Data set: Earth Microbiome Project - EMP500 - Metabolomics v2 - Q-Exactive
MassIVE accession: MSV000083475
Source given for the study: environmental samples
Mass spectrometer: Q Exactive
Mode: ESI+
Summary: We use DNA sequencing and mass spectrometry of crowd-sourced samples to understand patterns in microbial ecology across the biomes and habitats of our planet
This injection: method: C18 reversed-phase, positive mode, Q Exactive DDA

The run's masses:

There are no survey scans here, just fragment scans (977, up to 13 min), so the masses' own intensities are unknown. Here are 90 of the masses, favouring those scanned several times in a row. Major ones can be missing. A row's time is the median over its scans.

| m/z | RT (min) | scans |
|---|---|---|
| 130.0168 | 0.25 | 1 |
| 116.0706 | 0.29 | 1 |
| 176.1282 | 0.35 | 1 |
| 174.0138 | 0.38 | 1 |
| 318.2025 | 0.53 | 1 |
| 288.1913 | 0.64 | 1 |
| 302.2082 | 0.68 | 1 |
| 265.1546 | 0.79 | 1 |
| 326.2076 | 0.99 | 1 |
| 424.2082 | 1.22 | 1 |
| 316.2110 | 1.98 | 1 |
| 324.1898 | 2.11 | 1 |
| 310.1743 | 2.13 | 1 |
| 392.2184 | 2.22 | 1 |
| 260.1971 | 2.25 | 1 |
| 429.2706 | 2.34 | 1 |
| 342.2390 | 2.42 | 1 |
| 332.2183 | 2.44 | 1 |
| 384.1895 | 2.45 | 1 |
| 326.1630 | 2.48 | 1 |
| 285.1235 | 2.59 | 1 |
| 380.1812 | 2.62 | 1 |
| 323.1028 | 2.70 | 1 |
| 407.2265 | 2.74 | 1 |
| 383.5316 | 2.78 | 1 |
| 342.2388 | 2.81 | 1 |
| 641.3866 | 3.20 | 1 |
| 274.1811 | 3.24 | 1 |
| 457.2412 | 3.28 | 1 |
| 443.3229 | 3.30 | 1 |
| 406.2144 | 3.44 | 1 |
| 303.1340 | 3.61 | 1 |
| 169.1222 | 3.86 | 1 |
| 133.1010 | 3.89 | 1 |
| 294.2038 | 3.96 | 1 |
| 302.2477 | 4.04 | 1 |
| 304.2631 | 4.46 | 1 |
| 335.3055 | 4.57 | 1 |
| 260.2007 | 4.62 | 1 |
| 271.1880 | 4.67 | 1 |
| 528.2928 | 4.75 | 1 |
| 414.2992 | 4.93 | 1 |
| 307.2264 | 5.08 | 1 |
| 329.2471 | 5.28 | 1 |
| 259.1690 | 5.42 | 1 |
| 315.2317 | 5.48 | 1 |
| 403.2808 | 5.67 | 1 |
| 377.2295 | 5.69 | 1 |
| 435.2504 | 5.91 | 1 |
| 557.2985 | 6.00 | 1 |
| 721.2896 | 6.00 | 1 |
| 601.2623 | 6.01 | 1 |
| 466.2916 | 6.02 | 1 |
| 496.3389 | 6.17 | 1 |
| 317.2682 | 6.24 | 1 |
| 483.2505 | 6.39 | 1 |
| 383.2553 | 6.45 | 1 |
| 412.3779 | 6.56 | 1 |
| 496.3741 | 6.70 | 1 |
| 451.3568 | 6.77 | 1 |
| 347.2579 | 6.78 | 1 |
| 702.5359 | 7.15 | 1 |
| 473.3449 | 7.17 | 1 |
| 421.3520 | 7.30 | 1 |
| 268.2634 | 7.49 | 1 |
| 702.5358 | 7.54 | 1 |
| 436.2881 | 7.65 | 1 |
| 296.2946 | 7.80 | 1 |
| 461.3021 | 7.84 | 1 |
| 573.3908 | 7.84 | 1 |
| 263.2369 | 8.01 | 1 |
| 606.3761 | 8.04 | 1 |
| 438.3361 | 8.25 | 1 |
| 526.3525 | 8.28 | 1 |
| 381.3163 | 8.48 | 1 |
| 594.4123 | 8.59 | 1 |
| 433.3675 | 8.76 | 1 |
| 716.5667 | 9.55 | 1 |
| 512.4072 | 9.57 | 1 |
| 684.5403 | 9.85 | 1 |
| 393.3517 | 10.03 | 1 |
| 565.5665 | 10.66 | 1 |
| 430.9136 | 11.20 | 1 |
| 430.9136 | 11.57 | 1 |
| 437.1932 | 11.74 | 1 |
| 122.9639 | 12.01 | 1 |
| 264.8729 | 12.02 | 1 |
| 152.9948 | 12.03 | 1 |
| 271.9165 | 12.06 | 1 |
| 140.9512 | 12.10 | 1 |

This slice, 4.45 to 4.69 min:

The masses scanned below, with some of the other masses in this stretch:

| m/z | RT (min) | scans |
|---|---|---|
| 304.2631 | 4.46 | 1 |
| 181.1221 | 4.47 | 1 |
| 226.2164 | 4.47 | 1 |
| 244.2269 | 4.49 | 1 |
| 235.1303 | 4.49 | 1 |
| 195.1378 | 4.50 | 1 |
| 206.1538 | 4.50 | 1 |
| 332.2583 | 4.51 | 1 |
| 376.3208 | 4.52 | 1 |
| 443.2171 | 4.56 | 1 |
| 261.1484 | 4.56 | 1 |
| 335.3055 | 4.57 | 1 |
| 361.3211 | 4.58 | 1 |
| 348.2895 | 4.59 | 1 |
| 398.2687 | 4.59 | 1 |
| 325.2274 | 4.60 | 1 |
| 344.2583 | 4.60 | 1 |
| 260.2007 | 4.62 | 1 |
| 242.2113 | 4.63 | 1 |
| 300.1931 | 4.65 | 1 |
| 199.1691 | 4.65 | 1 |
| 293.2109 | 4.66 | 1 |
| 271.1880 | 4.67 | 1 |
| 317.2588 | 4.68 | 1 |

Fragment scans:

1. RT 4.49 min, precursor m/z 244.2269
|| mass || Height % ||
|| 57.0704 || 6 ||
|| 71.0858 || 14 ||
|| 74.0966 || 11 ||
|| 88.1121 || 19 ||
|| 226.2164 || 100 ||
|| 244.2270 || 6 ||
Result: The ion is C14H30NO2+.
Assigned peaks:
- m/z 244.2270 precursor
- m/z 226.2164 C14H28NO+ (H2O lost)
- m/z 88.1121 C5H14N+ (C9H16O2 lost)
- m/z 74.0966 C4H12N+ (C10H18O2 lost)
- m/z 71.0858 C5H11+ (C9H19NO2 lost)
- m/z 57.0704 C4H9+ (C10H21NO2 lost)

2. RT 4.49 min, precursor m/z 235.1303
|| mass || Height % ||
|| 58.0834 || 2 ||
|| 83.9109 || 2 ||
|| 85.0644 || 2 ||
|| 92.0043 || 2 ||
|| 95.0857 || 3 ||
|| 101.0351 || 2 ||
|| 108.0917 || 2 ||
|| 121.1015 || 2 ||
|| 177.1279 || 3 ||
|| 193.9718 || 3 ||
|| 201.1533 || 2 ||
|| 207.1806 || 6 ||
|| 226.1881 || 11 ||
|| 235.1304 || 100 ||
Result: The ion is C12H20NaO3+. Another ion of the same compound would help confirm this.

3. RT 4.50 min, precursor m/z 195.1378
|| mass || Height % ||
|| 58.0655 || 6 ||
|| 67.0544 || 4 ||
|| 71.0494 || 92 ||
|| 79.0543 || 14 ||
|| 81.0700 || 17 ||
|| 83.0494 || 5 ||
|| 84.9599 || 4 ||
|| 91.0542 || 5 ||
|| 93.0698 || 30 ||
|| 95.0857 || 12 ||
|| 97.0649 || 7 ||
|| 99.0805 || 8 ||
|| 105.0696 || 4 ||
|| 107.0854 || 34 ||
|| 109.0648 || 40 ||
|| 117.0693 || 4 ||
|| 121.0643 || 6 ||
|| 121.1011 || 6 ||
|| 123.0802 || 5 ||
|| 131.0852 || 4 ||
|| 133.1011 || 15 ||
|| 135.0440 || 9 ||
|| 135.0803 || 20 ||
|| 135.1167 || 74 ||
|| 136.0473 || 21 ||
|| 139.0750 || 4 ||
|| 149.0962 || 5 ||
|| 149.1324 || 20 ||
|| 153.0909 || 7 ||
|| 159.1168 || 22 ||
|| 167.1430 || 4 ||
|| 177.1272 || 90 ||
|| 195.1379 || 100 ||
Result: The ion is C12H19O2+. Class: Lactones.
Assigned peaks:
- m/z 195.1379 precursor
- m/z 177.1272 C12H17O+ (H2O lost)
- m/z 167.1430 C11H19O+ (CO lost)
- m/z 159.1168 C12H15+ (2 H2O lost)
- m/z 153.0909 C9H13O2+ (C3H6 lost)
- m/z 149.1324 C11H17+ (CH2O2 lost)
- m/z 149.0962 C10H13O+ (C2H6O lost)
- m/z 139.0750 C8H11O2+ (C4H8 lost)
- m/z 135.1167 C10H15+ (C2H4O2 lost)
- m/z 135.0803 C9H11O+ (C3H8O lost)
- m/z 133.1011 C10H13+ (C2H6O2 lost)
- m/z 131.0852 C10H11+
- m/z 123.0802 C8H11O+ (C4H8O lost)
- m/z 121.1011 C9H13+ (C3H6O2 lost)
- m/z 121.0643 C8H9O+ (C4H10O lost)
- m/z 117.0693 C9H9+
- m/z 109.0648 C7H9O+ (C5H10O lost)
- m/z 107.0854 C8H11+ (C4H8O2 lost)
- m/z 105.0696 C8H9+ (C4H10O2 lost)
- m/z 99.0805 C6H11O+ (C6H8O lost)
- m/z 97.0649 C6H9O+ (C6H10O lost)
- m/z 95.0857 C7H11+ (C5H8O2 lost)
- m/z 93.0698 C7H9+ (C5H10O2 lost)
- m/z 91.0542 C7H7+ (C5H12O2 lost)
- m/z 83.0494 C5H7O+ (C7H12O lost)
- m/z 81.0700 C6H9+ (C6H10O2 lost)
- m/z 79.0543 C6H7+ (C6H12O2 lost)
- m/z 71.0494 C4H7O+ (C8H12O lost)
- m/z 67.0544 C5H7+ (C7H12O2 lost)

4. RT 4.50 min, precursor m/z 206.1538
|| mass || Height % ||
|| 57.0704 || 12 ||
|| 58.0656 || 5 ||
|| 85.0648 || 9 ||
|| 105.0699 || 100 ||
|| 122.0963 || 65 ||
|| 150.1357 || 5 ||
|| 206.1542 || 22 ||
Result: Likely formula C13H19NO ([M+H]+, ion C13H20NO+). Class: Fatty Acyls.
Assigned peaks:
- m/z 206.1542 precursor
- m/z 122.0963 C8H12N+ (C5H8O lost)
- m/z 105.0699 C8H9+ (C5H11NO lost)
- m/z 85.0648 C5H9O+ (C8H11N lost)
- m/z 58.0656 C3H8N+ (C10H12O lost)
- m/z 57.0704 C4H9+ (C9H11NO lost)
Ranked candidates for C13H19NO [M+H]+:
- N-(2-phenylethyl)pentanamide, CCCCC(=O)NCCc1ccccc1, p=0.19
- 3-methyl-n-(2-phenylethyl)butanamide, CC(C)CC(=O)NCCc1ccccc1, p=0.19
- 2-Methylbutyric acid 2-phenylethylamide, CCC(C)C(=O)NCCc1ccccc1, p=0.03
- other, p=0.59

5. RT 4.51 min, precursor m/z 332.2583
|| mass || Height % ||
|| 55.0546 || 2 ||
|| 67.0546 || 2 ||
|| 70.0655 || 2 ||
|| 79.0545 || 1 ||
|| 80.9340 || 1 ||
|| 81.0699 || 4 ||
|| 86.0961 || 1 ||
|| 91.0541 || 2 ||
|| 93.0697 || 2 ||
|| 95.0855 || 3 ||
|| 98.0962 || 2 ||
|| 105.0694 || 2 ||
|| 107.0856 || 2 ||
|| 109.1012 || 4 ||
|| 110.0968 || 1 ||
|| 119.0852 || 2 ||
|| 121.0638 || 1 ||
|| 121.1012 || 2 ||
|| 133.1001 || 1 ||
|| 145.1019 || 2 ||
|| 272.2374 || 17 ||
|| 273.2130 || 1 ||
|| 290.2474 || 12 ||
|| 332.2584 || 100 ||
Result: The ion is C21H34NO2+.
Assigned peaks:
- m/z 332.2584 precursor
- m/z 290.2474 C19H32NO+ (C2H2O lost)
- m/z 272.2374 C19H30N+ (C2H4O2 lost)
- m/z 145.1019 C11H13+ (C10H21NO2 lost)
- m/z 121.1012 C9H13+
- m/z 121.0638 C8H9O+
- m/z 119.0852 C9H11+
- m/z 110.0968 C7H12N+
- m/z 109.1012 C8H13+
- m/z 107.0856 C8H11+
- m/z 105.0694 C8H9+
- m/z 98.0962 C6H12N+
- m/z 95.0855 C7H11+
- m/z 93.0697 C7H9+
- m/z 91.0541 C7H7+
- m/z 86.0961 C5H12N+
- m/z 81.0699 C6H9+
- m/z 79.0545 C6H7+
- m/z 70.0655 C4H8N+
- m/z 67.0546 C5H7+
- m/z 55.0546 C4H7+

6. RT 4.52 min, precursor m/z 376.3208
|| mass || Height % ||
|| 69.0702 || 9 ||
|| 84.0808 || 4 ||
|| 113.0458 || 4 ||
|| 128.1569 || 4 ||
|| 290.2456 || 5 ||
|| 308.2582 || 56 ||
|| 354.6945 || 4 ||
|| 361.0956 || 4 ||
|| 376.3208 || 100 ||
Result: The ion is C24H42NO2+.
Assigned peaks:
- m/z 376.3208 precursor
- m/z 308.2582 C19H34NO2+ (C5H8 lost)
- m/z 84.0808 C5H10N+
- m/z 69.0702 C5H9+

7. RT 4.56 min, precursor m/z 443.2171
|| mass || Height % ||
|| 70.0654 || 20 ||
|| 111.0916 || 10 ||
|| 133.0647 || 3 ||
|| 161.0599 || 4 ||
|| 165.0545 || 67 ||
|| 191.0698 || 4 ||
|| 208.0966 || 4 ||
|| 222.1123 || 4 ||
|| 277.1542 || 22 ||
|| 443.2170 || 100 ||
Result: The ion is C24H31N2O6+. Class: Benzodioxoles.
Assigned peaks:
- m/z 443.2170 precursor
- m/z 277.1542 C15H21N2O3+ (C9H10O3 lost)
- m/z 222.1123 C12H16NO3+
- m/z 208.0966 C11H14NO3+
- m/z 191.0698 C11H11O3+
- m/z 165.0545 C9H9O3+
- m/z 161.0599 C10H9O2+
- m/z 133.0647 C9H9O+
- m/z 111.0916 C6H11N2+
- m/z 70.0654 C4H8N+

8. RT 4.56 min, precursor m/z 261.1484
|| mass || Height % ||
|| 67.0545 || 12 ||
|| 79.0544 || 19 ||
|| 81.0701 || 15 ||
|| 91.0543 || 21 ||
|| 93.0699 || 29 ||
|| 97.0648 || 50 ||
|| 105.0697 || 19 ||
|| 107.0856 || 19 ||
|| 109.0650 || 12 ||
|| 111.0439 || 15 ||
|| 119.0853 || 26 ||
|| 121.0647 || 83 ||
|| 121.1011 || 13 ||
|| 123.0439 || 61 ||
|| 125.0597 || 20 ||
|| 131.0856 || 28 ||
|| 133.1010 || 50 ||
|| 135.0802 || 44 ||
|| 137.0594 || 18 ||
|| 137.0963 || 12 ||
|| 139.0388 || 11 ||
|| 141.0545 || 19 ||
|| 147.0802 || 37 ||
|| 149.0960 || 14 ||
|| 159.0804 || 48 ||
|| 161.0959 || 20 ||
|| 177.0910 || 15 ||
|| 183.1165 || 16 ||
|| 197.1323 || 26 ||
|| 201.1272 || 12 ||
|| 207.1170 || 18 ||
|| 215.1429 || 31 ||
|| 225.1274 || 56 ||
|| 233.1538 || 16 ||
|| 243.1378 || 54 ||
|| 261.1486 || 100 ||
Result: The ion is C16H21O3+.
Assigned peaks:
- m/z 261.1486 precursor
- m/z 243.1378 C16H19O2+ (H2O lost)
- m/z 233.1538 C15H21O2+ (CO lost)
- m/z 225.1274 C16H17O+ (2 H2O lost)
- m/z 215.1429 C15H19O+ (CH2O2 lost)
- m/z 207.1170 C16H15+ (3 H2O lost)
- m/z 201.1272 C14H17O+ (C2H4O2 lost)
- m/z 197.1323 C15H17+ (CH2O2 + H2O lost)
- m/z 183.1165 C14H15+ (C2H6O3 lost)
- m/z 177.0910 C11H13O2+ (C5H8O lost)
- m/z 161.0959 C11H13O+ (C5H8O2 lost)
- m/z 159.0804 C11H11O+ (C5H10O2 lost)
- m/z 149.0960 C10H13O+ (C6H8O2 lost)
- m/z 147.0802 C10H11O+ (C6H10O2 lost)
- m/z 141.0545 C7H9O3+ (C9H12 lost)
- m/z 139.0388 C7H7O3+ (C9H14 lost)
- m/z 137.0963 C9H13O+ (C7H8O2 lost)
- m/z 137.0594 C8H9O2+ (C8H12O lost)
- m/z 135.0802 C9H11O+ (C7H10O2 lost)
- m/z 133.1010 C10H13+ (C6H8O3 lost)
- m/z 131.0856 C10H11+ (C6H10O3 lost)
- m/z 125.0597 C7H9O2+ (C9H12O lost)
- m/z 123.0439 C7H7O2+ (C9H14O lost)
- m/z 121.1011 C9H13+ (C7H8O3 lost)
- m/z 121.0647 C8H9O+ (C8H12O2 lost)
- m/z 119.0853 C9H11+ (C7H10O3 lost)
- m/z 111.0439 C6H7O2+ (C10H14O lost)
- m/z 109.0650 C7H9O+ (C9H12O2 lost)
- m/z 107.0856 C8H11+ (C8H10O3 lost)
- m/z 105.0697 C8H9+ (C8H12O3 lost)
- m/z 97.0648 C6H9O+ (C10H12O2 lost)
- m/z 93.0699 C7H9+ (C9H12O3 lost)
- m/z 91.0543 C7H7+ (C9H14O3 lost)
- m/z 81.0701 C6H9+ (C10H12O3 lost)
- m/z 79.0544 C6H7+ (C10H14O3 lost)
- m/z 67.0545 C5H7+ (C11H14O3 lost)

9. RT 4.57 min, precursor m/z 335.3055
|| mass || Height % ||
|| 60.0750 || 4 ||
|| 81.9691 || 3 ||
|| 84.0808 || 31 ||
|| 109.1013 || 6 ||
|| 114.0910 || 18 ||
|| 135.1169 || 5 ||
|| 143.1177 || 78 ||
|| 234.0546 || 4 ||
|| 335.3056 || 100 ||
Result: Ion formula probably C21H39N2O+.
Assigned peaks:
- m/z 335.3056 precursor
- m/z 143.1177 C7H15N2O+ (C14H24 lost)
- m/z 135.1169 C10H15+
- m/z 114.0910 C6H12NO+
- m/z 109.1013 C8H13+
- m/z 84.0808 C5H10N+
Ranked candidates for C21H38N2O [M+H]+:
- CC(=O)N(CCCN(C)C)CC1CC=C(CCC=C(C)C)CC1C, p=0.11
- other, p=0.89

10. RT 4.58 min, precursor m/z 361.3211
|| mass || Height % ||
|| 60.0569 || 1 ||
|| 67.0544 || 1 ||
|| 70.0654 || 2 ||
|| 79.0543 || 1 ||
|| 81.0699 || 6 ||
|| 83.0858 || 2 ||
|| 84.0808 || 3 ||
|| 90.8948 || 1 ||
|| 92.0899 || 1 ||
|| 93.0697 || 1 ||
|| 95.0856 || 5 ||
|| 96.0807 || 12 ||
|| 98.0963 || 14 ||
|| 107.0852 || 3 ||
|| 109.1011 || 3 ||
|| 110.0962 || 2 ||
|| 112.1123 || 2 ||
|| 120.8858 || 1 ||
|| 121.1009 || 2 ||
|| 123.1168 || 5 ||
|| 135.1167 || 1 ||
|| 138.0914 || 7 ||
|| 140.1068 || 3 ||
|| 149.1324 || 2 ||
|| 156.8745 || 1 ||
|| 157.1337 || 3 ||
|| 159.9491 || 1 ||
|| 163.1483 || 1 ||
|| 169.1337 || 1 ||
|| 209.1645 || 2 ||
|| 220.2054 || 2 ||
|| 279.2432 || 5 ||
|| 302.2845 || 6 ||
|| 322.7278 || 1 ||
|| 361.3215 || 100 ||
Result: The ion is C23H41N2O+.
Assigned peaks:
- m/z 361.3215 precursor
- m/z 302.2845 C21H36N+ (C2H5NO lost)
- m/z 279.2432 C17H31N2O+ (C6H10 lost)
- m/z 220.2054 C15H26N+ (C8H15NO lost)
- m/z 209.1645 C12H21N2O+ (C11H20 lost)
- m/z 169.1337 C9H17N2O+ (C14H24 lost)
- m/z 163.1483 C12H19+ (C11H22N2O lost)
- m/z 157.1337 C8H17N2O+
- m/z 149.1324 C11H17+
- m/z 140.1068 C8H14NO+
- m/z 138.0914 C8H12NO+
- m/z 135.1167 C10H15+
- m/z 123.1168 C9H15+
- m/z 121.1009 C9H13+
- m/z 112.1123 C7H14N+
- m/z 110.0962 C7H12N+
- m/z 109.1011 C8H13+
- m/z 107.0852 C8H11+
- m/z 98.0963 C6H12N+
- m/z 96.0807 C6H10N+
- m/z 95.0856 C7H11+
- m/z 93.0697 C7H9+
- m/z 84.0808 C5H10N+
- m/z 83.0858 C6H11+
- m/z 81.0699 C6H9+
- m/z 79.0543 C6H7+
- m/z 70.0654 C4H8N+
- m/z 67.0544 C5H7+

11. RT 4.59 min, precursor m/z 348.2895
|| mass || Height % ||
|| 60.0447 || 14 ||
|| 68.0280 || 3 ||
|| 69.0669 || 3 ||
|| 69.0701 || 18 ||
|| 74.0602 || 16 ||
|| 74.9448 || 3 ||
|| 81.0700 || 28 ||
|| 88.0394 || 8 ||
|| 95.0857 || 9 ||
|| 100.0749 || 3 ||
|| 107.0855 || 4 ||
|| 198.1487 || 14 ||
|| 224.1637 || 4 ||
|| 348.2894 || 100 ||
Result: The ion is C22H38NO2+.
Assigned peaks:
- m/z 348.2894 precursor
- m/z 224.1637 C13H22NO2+ (C9H16 lost)
- m/z 198.1487 C11H20NO2+ (C11H18 lost)
- m/z 107.0855 C8H11+
- m/z 100.0749 C5H10NO+
- m/z 95.0857 C7H11+
- m/z 88.0394 C3H6NO2+
- m/z 81.0700 C6H9+
- m/z 74.0602 C3H8NO+
- m/z 69.0701 C5H9+
- m/z 60.0447 C2H6NO+

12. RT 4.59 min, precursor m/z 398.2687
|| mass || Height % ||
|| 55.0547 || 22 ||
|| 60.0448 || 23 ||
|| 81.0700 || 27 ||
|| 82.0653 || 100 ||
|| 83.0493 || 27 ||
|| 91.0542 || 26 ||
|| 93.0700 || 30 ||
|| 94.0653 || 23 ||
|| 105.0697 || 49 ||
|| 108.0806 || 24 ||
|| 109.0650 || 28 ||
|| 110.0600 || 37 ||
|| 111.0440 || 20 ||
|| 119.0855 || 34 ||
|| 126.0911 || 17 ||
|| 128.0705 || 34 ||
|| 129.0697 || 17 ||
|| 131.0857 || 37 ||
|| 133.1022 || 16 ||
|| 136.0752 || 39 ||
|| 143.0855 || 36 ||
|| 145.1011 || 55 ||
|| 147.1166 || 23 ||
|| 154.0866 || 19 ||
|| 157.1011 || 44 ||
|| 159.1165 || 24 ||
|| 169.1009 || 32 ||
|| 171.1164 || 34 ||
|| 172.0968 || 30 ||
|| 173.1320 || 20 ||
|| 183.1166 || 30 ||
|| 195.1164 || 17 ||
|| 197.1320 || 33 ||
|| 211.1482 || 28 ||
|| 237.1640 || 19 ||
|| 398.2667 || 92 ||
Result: Ion formula probably C25H36NO3+.
Assigned peaks:
- m/z 398.2667 precursor
- m/z 237.1640 C18H21+ (C7H15NO3 lost)
- m/z 211.1482 C16H19+ (C9H17NO3 lost)
- m/z 197.1320 C15H17+
- m/z 195.1164 C15H15+
- m/z 183.1166 C14H15+
- m/z 173.1320 C13H17+
- m/z 172.0968 C8H14NO3+
- m/z 171.1164 C13H15+
- m/z 169.1009 C13H13+
- m/z 159.1165 C12H15+
- m/z 157.1011 C12H13+
- m/z 154.0866 C8H12NO2+
- m/z 147.1166 C11H15+
- m/z 145.1011 C11H13+
- m/z 143.0855 C11H11+
- m/z 136.0752 C8H10NO+
- m/z 131.0857 C10H11+
- m/z 129.0697 C10H9+
- m/z 128.0705 C6H10NO2+
- m/z 126.0911 C7H12NO+
- m/z 119.0855 C9H11+
- m/z 111.0440 C6H7O2+
- m/z 110.0600 C6H8NO+
- m/z 109.0650 C7H9O+
- m/z 108.0806 C7H10N+
- m/z 105.0697 C8H9+
- m/z 94.0653 C6H8N+
- m/z 93.0700 C7H9+
- m/z 91.0542 C7H7+
- m/z 83.0493 C5H7O+
- m/z 82.0653 C5H8N+
- m/z 81.0700 C6H9+
- m/z 60.0448 C2H6NO+
- m/z 55.0547 C4H7+

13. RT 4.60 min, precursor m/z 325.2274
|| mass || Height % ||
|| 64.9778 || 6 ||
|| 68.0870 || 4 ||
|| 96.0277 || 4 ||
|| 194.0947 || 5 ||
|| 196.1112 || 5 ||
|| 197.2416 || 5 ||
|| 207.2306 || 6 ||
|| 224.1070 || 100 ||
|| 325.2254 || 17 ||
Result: Ion formula probably C21H29N2O+.
Assigned peaks:
- m/z 325.2254 precursor
- m/z 224.1070 C15H14NO+ (C6H15N lost)
- m/z 196.1112 C14H14N+ (C7H15NO lost)

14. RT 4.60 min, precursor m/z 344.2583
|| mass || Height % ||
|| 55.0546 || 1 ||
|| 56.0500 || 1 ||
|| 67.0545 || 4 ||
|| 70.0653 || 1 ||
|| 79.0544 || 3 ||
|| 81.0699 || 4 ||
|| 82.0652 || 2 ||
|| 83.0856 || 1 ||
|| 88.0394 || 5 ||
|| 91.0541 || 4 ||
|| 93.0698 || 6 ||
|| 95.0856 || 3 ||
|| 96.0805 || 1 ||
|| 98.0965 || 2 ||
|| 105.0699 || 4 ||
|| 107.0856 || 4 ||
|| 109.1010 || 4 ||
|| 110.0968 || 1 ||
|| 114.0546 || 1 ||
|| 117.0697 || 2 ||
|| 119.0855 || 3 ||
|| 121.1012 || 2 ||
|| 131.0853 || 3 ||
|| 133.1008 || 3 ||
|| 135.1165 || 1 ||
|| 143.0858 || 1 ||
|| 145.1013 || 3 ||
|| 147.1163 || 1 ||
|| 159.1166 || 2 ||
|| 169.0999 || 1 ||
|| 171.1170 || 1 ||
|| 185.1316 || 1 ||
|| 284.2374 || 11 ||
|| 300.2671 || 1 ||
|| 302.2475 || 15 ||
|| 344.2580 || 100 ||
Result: The ion is C22H34NO2+.
Assigned peaks:
- m/z 344.2580 precursor
- m/z 302.2475 C20H32NO+ (C2H2O lost)
- m/z 284.2374 C20H30N+ (C2H4O2 lost)
- m/z 185.1316 C14H17+ (C8H17NO2 lost)
- m/z 171.1170 C13H15+ (C9H19NO2 lost)
- m/z 159.1166 C12H15+ (C10H19NO2 lost)
- m/z 147.1163 C11H15+ (C11H19NO2 lost)
- m/z 145.1013 C11H13+ (C11H21NO2 lost)
- m/z 143.0858 C11H11+
- m/z 135.1165 C10H15+
- m/z 133.1008 C10H13+
- m/z 131.0853 C10H11+
- m/z 121.1012 C9H13+
- m/z 119.0855 C9H11+
- m/z 117.0697 C9H9+
- m/z 114.0546 C5H8NO2+
- m/z 110.0968 C7H12N+
- m/z 109.1010 C8H13+
- m/z 107.0856 C8H11+
- m/z 105.0699 C8H9+
- m/z 98.0965 C6H12N+
- m/z 96.0805 C6H10N+
- m/z 95.0856 C7H11+
- m/z 93.0698 C7H9+
- m/z 91.0541 C7H7+
- m/z 88.0394 C3H6NO2+
- m/z 83.0856 C6H11+
- m/z 82.0652 C5H8N+
- m/z 81.0699 C6H9+
- m/z 79.0544 C6H7+
- m/z 70.0653 C4H8N+
- m/z 67.0545 C5H7+
- m/z 56.0500 C3H6N+
- m/z 55.0546 C4H7+

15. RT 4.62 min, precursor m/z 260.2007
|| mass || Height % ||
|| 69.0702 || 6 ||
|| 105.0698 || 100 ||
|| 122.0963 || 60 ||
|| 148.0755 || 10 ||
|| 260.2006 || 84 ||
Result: Likely formula C17H25NO ([M+H]+, ion C17H26NO+). Class: Fatty Acyls.
Assigned peaks:
- m/z 260.2006 precursor
- m/z 148.0755 C9H10NO+ (C8H16 lost)
- m/z 122.0963 C8H12N+ (C9H14O lost)
- m/z 105.0698 C8H9+ (C9H17NO lost)
- m/z 69.0702 C5H9+ (C12H17NO lost)

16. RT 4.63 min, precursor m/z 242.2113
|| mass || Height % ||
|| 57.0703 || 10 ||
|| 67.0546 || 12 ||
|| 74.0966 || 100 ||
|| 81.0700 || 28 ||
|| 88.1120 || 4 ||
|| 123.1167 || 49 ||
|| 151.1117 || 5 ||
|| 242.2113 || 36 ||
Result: Likely formula C14H27NO2 ([M+H]+, ion C14H28NO2+).
Assigned peaks:
- m/z 242.2113 precursor
- m/z 123.1167 C9H15+ (C5H13NO2 lost)
- m/z 88.1120 C5H14N+ (C9H14O2 lost)
- m/z 81.0700 C6H9+ (C8H19NO2 lost)
- m/z 74.0966 C4H12N+ (C10H16O2 lost)
- m/z 67.0546 C5H7+ (C9H21NO2 lost)
- m/z 57.0703 C4H9+ (C10H19NO2 lost)

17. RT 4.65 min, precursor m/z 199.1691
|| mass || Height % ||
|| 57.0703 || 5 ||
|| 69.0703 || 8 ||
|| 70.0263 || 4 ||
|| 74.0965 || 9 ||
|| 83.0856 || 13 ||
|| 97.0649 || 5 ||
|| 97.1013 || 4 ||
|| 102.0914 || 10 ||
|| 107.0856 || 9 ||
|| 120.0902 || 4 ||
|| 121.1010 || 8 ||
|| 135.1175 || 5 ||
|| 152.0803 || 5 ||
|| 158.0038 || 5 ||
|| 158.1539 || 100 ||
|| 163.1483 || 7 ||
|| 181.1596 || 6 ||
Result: Likely formula C12H22O2 ([M+H]+, ion C12H23O2+). Much of the strong signal is not assigned to this ion.

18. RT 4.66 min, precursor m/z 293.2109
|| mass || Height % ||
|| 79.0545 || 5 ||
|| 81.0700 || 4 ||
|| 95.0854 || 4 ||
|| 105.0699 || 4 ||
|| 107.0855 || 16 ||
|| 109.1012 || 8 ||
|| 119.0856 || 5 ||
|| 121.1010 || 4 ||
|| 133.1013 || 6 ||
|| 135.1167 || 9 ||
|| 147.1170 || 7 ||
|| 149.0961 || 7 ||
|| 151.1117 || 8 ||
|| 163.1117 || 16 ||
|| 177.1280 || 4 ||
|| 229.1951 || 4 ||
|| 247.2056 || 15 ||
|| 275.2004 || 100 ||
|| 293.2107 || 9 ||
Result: The ion is C18H29O3+.
Assigned peaks:
- m/z 293.2107 precursor
- m/z 275.2004 C18H27O2+ (H2O lost)
- m/z 247.2056 C17H27O+ (CH2O2 lost)
- m/z 229.1951 C17H25+ (CH2O2 + H2O lost)
- m/z 177.1280 C12H17O+ (C6H12O2 lost)
- m/z 163.1117 C11H15O+ (C7H14O2 lost)
- m/z 151.1117 C10H15O+ (C8H14O2 lost)
- m/z 149.0961 C10H13O+ (C8H16O2 lost)
- m/z 147.1170 C11H15+ (C7H14O3 lost)
- m/z 135.1167 C10H15+ (C8H14O3 lost)
- m/z 133.1013 C10H13+ (C8H16O3 lost)
- m/z 121.1010 C9H13+ (C9H16O3 lost)
- m/z 119.0856 C9H11+ (C9H18O3 lost)
- m/z 109.1012 C8H13+ (C10H16O3 lost)
- m/z 107.0855 C8H11+ (C10H18O3 lost)
- m/z 105.0699 C8H9+ (C10H20O3 lost)
- m/z 95.0854 C7H11+ (C11H18O3 lost)
- m/z 81.0700 C6H9+
- m/z 79.0545 C6H7+

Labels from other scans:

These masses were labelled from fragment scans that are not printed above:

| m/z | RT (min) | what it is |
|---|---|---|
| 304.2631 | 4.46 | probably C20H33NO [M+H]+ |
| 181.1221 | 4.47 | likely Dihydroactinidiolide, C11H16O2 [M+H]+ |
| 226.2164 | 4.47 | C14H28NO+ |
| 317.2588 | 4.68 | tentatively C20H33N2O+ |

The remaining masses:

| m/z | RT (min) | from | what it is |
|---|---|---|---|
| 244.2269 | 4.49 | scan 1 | C14H30NO2+ |
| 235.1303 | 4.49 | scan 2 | probably C12H20NaO3+ |
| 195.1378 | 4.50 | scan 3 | C12H19O2+ |
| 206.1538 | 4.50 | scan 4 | probably C13H19NO [M+H]+ |
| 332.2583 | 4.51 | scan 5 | C21H34NO2+ |
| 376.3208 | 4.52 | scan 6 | C24H42NO2+ |
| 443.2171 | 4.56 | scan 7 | C24H31N2O6+ |
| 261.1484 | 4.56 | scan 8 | C16H21O3+ |
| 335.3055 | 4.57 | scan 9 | tentatively C21H39N2O+ |
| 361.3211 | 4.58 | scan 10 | C23H41N2O+ |
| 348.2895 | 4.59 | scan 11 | C22H38NO2+ |
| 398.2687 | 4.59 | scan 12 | tentatively C25H36NO3+ |
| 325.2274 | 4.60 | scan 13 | tentatively C21H29N2O+ |
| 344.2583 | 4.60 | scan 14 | C22H34NO2+ |
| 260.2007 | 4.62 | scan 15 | probably C17H25NO [M+H]+ |
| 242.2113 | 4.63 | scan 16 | probably C14H27NO2 [M+H]+ |
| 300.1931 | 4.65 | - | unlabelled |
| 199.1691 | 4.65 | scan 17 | probably C12H22O2 [M+H]+ (the spectrum may be mixed) |
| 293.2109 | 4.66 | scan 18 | C18H29O3+ |
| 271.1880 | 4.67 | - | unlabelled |